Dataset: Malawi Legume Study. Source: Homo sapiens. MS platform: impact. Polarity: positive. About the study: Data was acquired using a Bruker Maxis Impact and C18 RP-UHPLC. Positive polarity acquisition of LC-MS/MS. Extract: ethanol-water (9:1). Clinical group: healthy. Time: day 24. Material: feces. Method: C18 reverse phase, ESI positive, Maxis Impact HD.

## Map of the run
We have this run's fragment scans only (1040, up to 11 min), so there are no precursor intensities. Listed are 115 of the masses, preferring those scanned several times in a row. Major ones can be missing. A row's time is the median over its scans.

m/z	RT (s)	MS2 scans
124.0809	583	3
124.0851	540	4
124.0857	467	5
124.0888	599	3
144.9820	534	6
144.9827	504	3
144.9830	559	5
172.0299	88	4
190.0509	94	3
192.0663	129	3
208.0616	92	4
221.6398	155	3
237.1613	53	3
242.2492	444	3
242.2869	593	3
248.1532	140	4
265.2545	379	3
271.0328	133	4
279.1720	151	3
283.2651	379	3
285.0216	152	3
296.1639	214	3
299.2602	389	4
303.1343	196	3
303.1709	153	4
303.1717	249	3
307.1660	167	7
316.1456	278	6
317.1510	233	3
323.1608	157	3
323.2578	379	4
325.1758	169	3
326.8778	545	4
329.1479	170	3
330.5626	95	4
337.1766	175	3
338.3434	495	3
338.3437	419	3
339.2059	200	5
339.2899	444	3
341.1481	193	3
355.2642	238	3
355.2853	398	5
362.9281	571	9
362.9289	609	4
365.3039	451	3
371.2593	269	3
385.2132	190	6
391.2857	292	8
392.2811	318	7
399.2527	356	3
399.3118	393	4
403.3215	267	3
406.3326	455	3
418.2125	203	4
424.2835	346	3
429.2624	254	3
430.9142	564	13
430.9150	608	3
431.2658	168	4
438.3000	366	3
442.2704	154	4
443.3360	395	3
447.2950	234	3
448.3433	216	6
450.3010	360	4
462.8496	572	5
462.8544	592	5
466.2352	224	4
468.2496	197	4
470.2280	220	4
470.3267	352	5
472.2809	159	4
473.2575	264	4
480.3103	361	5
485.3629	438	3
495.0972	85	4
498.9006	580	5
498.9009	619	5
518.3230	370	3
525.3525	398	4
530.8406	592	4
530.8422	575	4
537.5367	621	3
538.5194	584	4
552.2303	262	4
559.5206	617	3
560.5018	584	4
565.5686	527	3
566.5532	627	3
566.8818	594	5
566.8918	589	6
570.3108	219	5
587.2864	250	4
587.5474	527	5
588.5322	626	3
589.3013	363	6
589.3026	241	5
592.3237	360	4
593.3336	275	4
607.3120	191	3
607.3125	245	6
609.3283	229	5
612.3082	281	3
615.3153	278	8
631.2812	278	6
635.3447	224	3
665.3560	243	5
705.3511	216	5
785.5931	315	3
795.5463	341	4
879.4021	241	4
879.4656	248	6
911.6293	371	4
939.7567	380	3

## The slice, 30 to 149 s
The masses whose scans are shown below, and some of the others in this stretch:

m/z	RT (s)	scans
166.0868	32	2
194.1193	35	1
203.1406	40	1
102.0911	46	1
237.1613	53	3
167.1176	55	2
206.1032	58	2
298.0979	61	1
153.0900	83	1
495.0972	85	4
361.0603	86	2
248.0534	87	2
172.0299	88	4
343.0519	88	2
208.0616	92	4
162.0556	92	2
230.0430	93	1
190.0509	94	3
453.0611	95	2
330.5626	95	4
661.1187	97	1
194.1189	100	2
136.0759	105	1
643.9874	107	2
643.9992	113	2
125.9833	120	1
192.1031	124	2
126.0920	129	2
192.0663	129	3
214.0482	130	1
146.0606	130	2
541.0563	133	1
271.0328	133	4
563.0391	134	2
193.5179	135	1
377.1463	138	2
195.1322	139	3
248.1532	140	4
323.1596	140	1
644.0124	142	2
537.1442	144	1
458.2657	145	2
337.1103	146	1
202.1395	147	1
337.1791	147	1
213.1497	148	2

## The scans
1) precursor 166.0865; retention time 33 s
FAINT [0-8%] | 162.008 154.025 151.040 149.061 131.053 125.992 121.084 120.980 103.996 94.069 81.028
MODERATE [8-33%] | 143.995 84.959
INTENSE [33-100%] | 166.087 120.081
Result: Likely Phenylalanine, NC(Cc1ccccc1)C(=O)O (C9H11NO2, [M+H]+). Class: Carboxylic acids and derivatives. This scan alone may not settle the call.
Structure candidates for C9H11NO2 [M+H]+, most likely first: Phenylalanine, NC(Cc1ccccc1)C(=O)O, p=88%; not listed, p=12%
Peak assignments: 120.081: C8H10N+ phenylalanine immonium; 166.087: C9H12NO2+ (precursor)

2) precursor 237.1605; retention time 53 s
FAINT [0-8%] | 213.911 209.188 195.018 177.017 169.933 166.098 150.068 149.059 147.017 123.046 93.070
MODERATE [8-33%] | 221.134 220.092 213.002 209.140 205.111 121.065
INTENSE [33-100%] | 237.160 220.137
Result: Tentative composition C13H21N2O2+.

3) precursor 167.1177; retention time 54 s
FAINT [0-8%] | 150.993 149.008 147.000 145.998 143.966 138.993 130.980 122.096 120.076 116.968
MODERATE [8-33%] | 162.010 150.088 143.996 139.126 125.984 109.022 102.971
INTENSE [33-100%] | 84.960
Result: Tentative composition C9H15N2O+. This ion alone may not settle the call. Much of the strong signal is not assigned to this ion.

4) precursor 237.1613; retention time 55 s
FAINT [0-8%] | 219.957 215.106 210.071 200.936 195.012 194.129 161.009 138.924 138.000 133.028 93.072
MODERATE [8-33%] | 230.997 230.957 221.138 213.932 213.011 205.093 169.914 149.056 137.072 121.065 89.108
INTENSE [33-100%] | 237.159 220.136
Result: Composition C13H21N2O2+; not identified further. This scan alone may not settle the call.

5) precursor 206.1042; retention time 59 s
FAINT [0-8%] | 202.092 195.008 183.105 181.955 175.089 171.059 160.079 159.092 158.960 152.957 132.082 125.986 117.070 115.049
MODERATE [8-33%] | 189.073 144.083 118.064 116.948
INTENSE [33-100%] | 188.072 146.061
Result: Unassigned.

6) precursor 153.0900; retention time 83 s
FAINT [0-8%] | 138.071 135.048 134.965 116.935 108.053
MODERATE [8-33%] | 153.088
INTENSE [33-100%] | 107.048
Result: Neutral losses: C2H6O to 107.048. Candidate ion formulas, none certain: C9H13O2+ 0.36.

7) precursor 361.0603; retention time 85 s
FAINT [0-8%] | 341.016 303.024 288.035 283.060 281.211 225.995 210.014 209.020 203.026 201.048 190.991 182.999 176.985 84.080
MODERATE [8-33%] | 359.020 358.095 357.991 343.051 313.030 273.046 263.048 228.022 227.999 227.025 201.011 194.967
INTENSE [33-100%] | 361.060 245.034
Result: Neutral losses: H2O to 343.051. Low-mass fragments fit 84.080 C5H10N+.

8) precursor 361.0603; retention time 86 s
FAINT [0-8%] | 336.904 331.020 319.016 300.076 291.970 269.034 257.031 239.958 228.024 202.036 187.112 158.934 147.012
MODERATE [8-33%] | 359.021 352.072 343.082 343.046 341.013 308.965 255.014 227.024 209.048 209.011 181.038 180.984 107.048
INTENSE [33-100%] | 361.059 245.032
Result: Candidate ion formulas, none certain: C16H14N2O6P+ 0.22.

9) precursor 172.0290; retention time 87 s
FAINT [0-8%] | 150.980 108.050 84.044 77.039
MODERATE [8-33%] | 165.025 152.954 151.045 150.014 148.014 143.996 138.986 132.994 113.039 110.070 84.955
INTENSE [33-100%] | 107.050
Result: Low-mass fragments fit 84.044 C4H6NO+.

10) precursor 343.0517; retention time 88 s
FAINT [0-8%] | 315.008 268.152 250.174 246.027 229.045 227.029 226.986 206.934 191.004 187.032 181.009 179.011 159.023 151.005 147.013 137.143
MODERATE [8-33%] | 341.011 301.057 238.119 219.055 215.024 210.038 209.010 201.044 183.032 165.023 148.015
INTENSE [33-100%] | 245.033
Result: Candidate ion formulas, none certain: C13H16N2O5PS+ 0.12.

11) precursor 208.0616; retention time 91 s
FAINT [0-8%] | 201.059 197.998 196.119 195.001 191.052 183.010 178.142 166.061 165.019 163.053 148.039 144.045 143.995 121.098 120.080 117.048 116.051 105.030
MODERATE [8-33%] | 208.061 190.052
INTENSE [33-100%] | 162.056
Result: Ion C10H10NO4+, likely [M+H]+ of C10H9NO4; structure open. This scan alone may not settle the call.
Peak assignments: 144.045: C9H6NO+ loss of CH2O2 + H2O; 162.056: C9H8NO2+ loss of CH2O2; 208.061: C10H10NO4+ (precursor)

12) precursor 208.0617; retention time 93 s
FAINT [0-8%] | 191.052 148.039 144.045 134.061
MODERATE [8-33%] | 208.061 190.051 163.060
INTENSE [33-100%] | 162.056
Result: Composition C10H10NO4+; not identified further.
Peak assignments: 162.056: C9H8NO2+ loss of CH2O2; 190.051: C10H8NO3+ loss of H2O; 208.061: C10H10NO4+ (precursor)

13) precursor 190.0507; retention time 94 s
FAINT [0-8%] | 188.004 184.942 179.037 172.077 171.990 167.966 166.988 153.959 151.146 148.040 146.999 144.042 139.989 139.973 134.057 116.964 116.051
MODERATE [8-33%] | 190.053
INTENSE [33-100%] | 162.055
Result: Comes out with scan 11, and the two masses fit one molecule, C10H9NO4, as [M+H]+ there and [M+H-H2O]+ here. So this ion is probably C10H8NO3+.
Structure candidates for C10H7NO3 [M+H]+, most likely first: Kynurenic acid, O=C(O)c1cc(=O)c2ccccc2[nH]1, p=12%; not listed, p=88%
Peak assignments: 116.051: C8H6N+ loss of C2H2O3; 148.040: C8H6NO2+ loss of C2H2O; 162.055: C9H8NO2+ loss of CO

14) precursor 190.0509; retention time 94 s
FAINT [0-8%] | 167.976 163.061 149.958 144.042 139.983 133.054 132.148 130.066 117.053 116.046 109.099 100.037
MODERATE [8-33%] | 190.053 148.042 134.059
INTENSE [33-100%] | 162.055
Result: Appears at about the same time as scan 11, and the two masses fit one molecule, C10H9NO4, as [M+H]+ there and [M+H-H2O]+ here. From this scan alone: [M+H]+ of C10H7NO3; best candidate, uncertain: Kynurenic acid, O=C(O)c1cc(=O)c2ccccc2[nH]1. This scan alone may not settle the call.
Structure candidates for C10H7NO3 [M+H]+, most likely first: Kynurenic acid, O=C(O)c1cc(=O)c2ccccc2[nH]1, p=69%; 8-hydroxy-2-quinolinecarboxylic acid, O=C(O)c1ccc2cccc(O)c2n1, p=4%; not listed, p=27%
Peak assignments: 134.059: C8H8NO+ loss of C2O2; 162.055: C9H8NO2+ loss of CO

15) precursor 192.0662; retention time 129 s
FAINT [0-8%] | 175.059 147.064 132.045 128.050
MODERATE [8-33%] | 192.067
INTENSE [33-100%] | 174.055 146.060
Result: Likely (2-oxo-2,3-dihydro-1H-indol-3-yl)acetic acid, O=C(O)CC1C(O)=Nc2ccccc21 (C10H9NO3, [M+H]+). Class: Indoles and derivatives.
Structure candidates for C10H9NO3 [M+H]+, most likely first: (2-oxo-2,3-dihydro-1H-indol-3-yl)acetic acid, O=C(O)CC1C(O)=Nc2ccccc21, p=78%; 4-hydroxy-1,2-dihydroquinoline-2-carboxylic acid, O=C(O)C1C=C(O)c2ccccc2N1, p=3%; not listed, p=19%
Peak assignments: 128.050: C9H6N+ loss of CH2O2 + H2O; 146.060: C9H8NO+ loss of CH2O2; 174.055: C10H8NO2+ loss of H2O; 192.067: C10H10NO3+ (precursor)

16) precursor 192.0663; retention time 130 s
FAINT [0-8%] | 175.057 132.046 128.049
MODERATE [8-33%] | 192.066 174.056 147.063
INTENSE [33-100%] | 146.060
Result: Likely (2-oxo-2,3-dihydro-1H-indol-3-yl)acetic acid, O=C(O)CC1C(O)=Nc2ccccc21 (C10H9NO3, [M+H]+). Class: Indoles and derivatives.
Structure candidates for C10H9NO3 [M+H]+, most likely first: (2-oxo-2,3-dihydro-1H-indol-3-yl)acetic acid, O=C(O)CC1C(O)=Nc2ccccc21, p=78%; 4-hydroxy-1,2-dihydroquinoline-2-carboxylic acid, O=C(O)C1C=C(O)c2ccccc2N1, p=3%; not listed, p=19%
Peak assignments: 128.049: C9H6N+ loss of CH2O2 + H2O; 146.060: C9H8NO+ loss of CH2O2; 174.056: C10H8NO2+ loss of H2O; 192.066: C10H10NO3+ (precursor)

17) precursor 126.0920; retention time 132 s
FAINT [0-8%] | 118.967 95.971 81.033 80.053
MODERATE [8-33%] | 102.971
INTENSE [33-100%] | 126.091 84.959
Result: Tentative composition C7H12NO+. This scan alone may not settle the call.

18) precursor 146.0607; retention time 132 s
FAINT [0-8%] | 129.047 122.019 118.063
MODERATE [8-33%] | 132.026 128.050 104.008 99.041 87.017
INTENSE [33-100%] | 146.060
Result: Composition C9H8NO+; not identified further. May be an in-source fragment.

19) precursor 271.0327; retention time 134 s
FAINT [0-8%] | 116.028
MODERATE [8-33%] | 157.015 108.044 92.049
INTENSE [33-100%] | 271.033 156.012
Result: [M+H]+, C9H10N4O2S2, Cc1nnc(NS(=O)(=O)c2ccc(N)cc2)s1, sulfamethizole [level 2]. Compound class: Benzene and substituted derivatives.
Peak assignments: 92.049: C6H6N+ (piece *c1ccc(N)cc1); 108.044: C6H6NO+ loss of C3H5N3OS2; 116.028: C3H6N3S+ loss of C6H5NO2S; 156.012: C6H6NO2S+ (piece *S(=O)(=O)c1ccc(N)cc1); 271.033: C9H11N4O2S2+ (precursor)

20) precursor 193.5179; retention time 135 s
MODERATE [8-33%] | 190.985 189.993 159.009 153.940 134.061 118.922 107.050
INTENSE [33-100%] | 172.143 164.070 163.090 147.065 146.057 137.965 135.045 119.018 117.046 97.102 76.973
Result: Not annotated.

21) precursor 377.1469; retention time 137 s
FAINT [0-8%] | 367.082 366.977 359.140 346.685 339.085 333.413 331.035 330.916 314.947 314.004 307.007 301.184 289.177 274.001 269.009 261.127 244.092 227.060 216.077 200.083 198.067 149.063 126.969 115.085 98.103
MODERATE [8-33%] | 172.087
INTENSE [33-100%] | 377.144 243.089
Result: [M+H]+ of C17H20N4O6; best candidate, uncertain: Riboflavin, Cc1cc2nc3c(=O)[nH]c(=O)nc-3n(CC(O)C(O)C(O)CO)c2cc1C. Class: Pteridines and derivatives.
Structure candidates for C17H20N4O6 [M+H]+, most likely first: Riboflavin, Cc1cc2nc3c(=O)[nH]c(=O)nc-3n(CC(O)C(O)C(O)CO)c2cc1C, p=58%; Cc1ccc2c(nc3c(=O)[nH]c(=O)nc-3n2CC(O)C(O)C(O)CO)c1C, p=12%; Cc1ccc2nc3c(=O)[nH]c(=O)nc-3n(CC(O)C(O)C(O)CO)c2c1C, p=3%; not listed, p=27%
Peak assignments: 172.087: C10H10N3+; 198.067: C11H8N3O+ loss of C6H13NO5; 200.083: C11H10N3O+ loss of C6H11NO5; 216.077: C11H10N3O2+ loss of C6H11NO4; 243.089: C12H11N4O2+ loss of C5H10O4; 377.144: C17H21N4O6+ (precursor)

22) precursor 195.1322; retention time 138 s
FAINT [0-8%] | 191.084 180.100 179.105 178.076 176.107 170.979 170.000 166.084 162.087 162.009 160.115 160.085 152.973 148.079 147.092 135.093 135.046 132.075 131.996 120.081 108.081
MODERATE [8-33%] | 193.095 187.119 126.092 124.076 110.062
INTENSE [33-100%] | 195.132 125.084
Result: No confident match or formula.

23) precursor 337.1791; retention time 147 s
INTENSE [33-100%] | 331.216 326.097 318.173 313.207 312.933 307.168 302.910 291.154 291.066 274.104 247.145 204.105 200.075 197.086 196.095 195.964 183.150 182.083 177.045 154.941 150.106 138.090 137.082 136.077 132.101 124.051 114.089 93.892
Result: Tentative composition C17H25N2O5+. This scan alone may not settle the call.

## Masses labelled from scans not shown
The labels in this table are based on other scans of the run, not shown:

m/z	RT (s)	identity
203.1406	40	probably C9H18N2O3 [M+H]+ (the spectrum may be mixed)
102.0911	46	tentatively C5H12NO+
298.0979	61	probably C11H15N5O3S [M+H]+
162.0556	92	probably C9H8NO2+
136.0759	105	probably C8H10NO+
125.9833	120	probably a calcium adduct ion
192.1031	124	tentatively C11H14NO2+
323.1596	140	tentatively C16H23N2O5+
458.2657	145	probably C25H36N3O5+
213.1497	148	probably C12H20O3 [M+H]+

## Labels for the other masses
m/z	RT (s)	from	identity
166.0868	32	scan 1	likely Phenylalanine, C9H11NO2 [M+H]+
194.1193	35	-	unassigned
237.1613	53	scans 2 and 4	tentatively C13H21N2O2+
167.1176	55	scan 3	tentatively C9H15N2O+ (the spectrum may be mixed)
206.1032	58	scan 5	unassigned
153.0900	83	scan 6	unassigned
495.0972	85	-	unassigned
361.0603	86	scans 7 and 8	unassigned
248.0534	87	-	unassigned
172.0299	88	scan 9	unassigned
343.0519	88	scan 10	unassigned
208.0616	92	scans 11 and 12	probably C10H9NO4 [M+H]+
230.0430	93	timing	probably [M+Na]+ of the molecule that gives 208.0616 (C10H9NO4)
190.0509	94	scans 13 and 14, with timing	tentatively Kynurenic acid, C10H7NO3 [M+H]+, though it may just be [M+H-H2O]+ of the molecule that gives 208.0616 (C10H9NO4)
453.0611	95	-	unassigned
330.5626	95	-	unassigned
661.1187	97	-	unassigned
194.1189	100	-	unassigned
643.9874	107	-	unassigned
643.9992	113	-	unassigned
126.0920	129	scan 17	tentatively C7H12NO+
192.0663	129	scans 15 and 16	likely (2-oxo-2,3-dihydro-1H-indol-3-yl)acetic acid, C10H9NO3 [M+H]+
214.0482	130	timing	probably [M+Na]+ of the molecule that gives 192.0663 (likely (2-oxo-2,3-dihydro-1H-indol-3-yl)acetic acid)
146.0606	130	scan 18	probably C9H8NO+
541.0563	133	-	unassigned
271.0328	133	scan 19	putatively sulfamethizole, C9H10N4O2S2 [M+H]+, often an added standard
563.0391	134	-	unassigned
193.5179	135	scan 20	unassigned
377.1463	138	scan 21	tentatively Riboflavin, C17H20N4O6 [M+H]+
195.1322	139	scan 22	unassigned
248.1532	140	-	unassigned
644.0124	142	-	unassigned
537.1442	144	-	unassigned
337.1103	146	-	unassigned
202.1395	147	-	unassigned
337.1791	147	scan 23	tentatively C17H25N2O5+

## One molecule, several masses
- At 92 s, 2 masses probably come from one molecule, C10H9NO4: 208.0616 [M+H]+ and 230.0430 [M+Na]+.
- At 129 s, 2 masses probably come from one molecule, likely (2-oxo-2,3-dihydro-1H-indol-3-yl)acetic acid (C10H9NO3): 192.0663 [M+H]+ and 214.0482 [M+Na]+.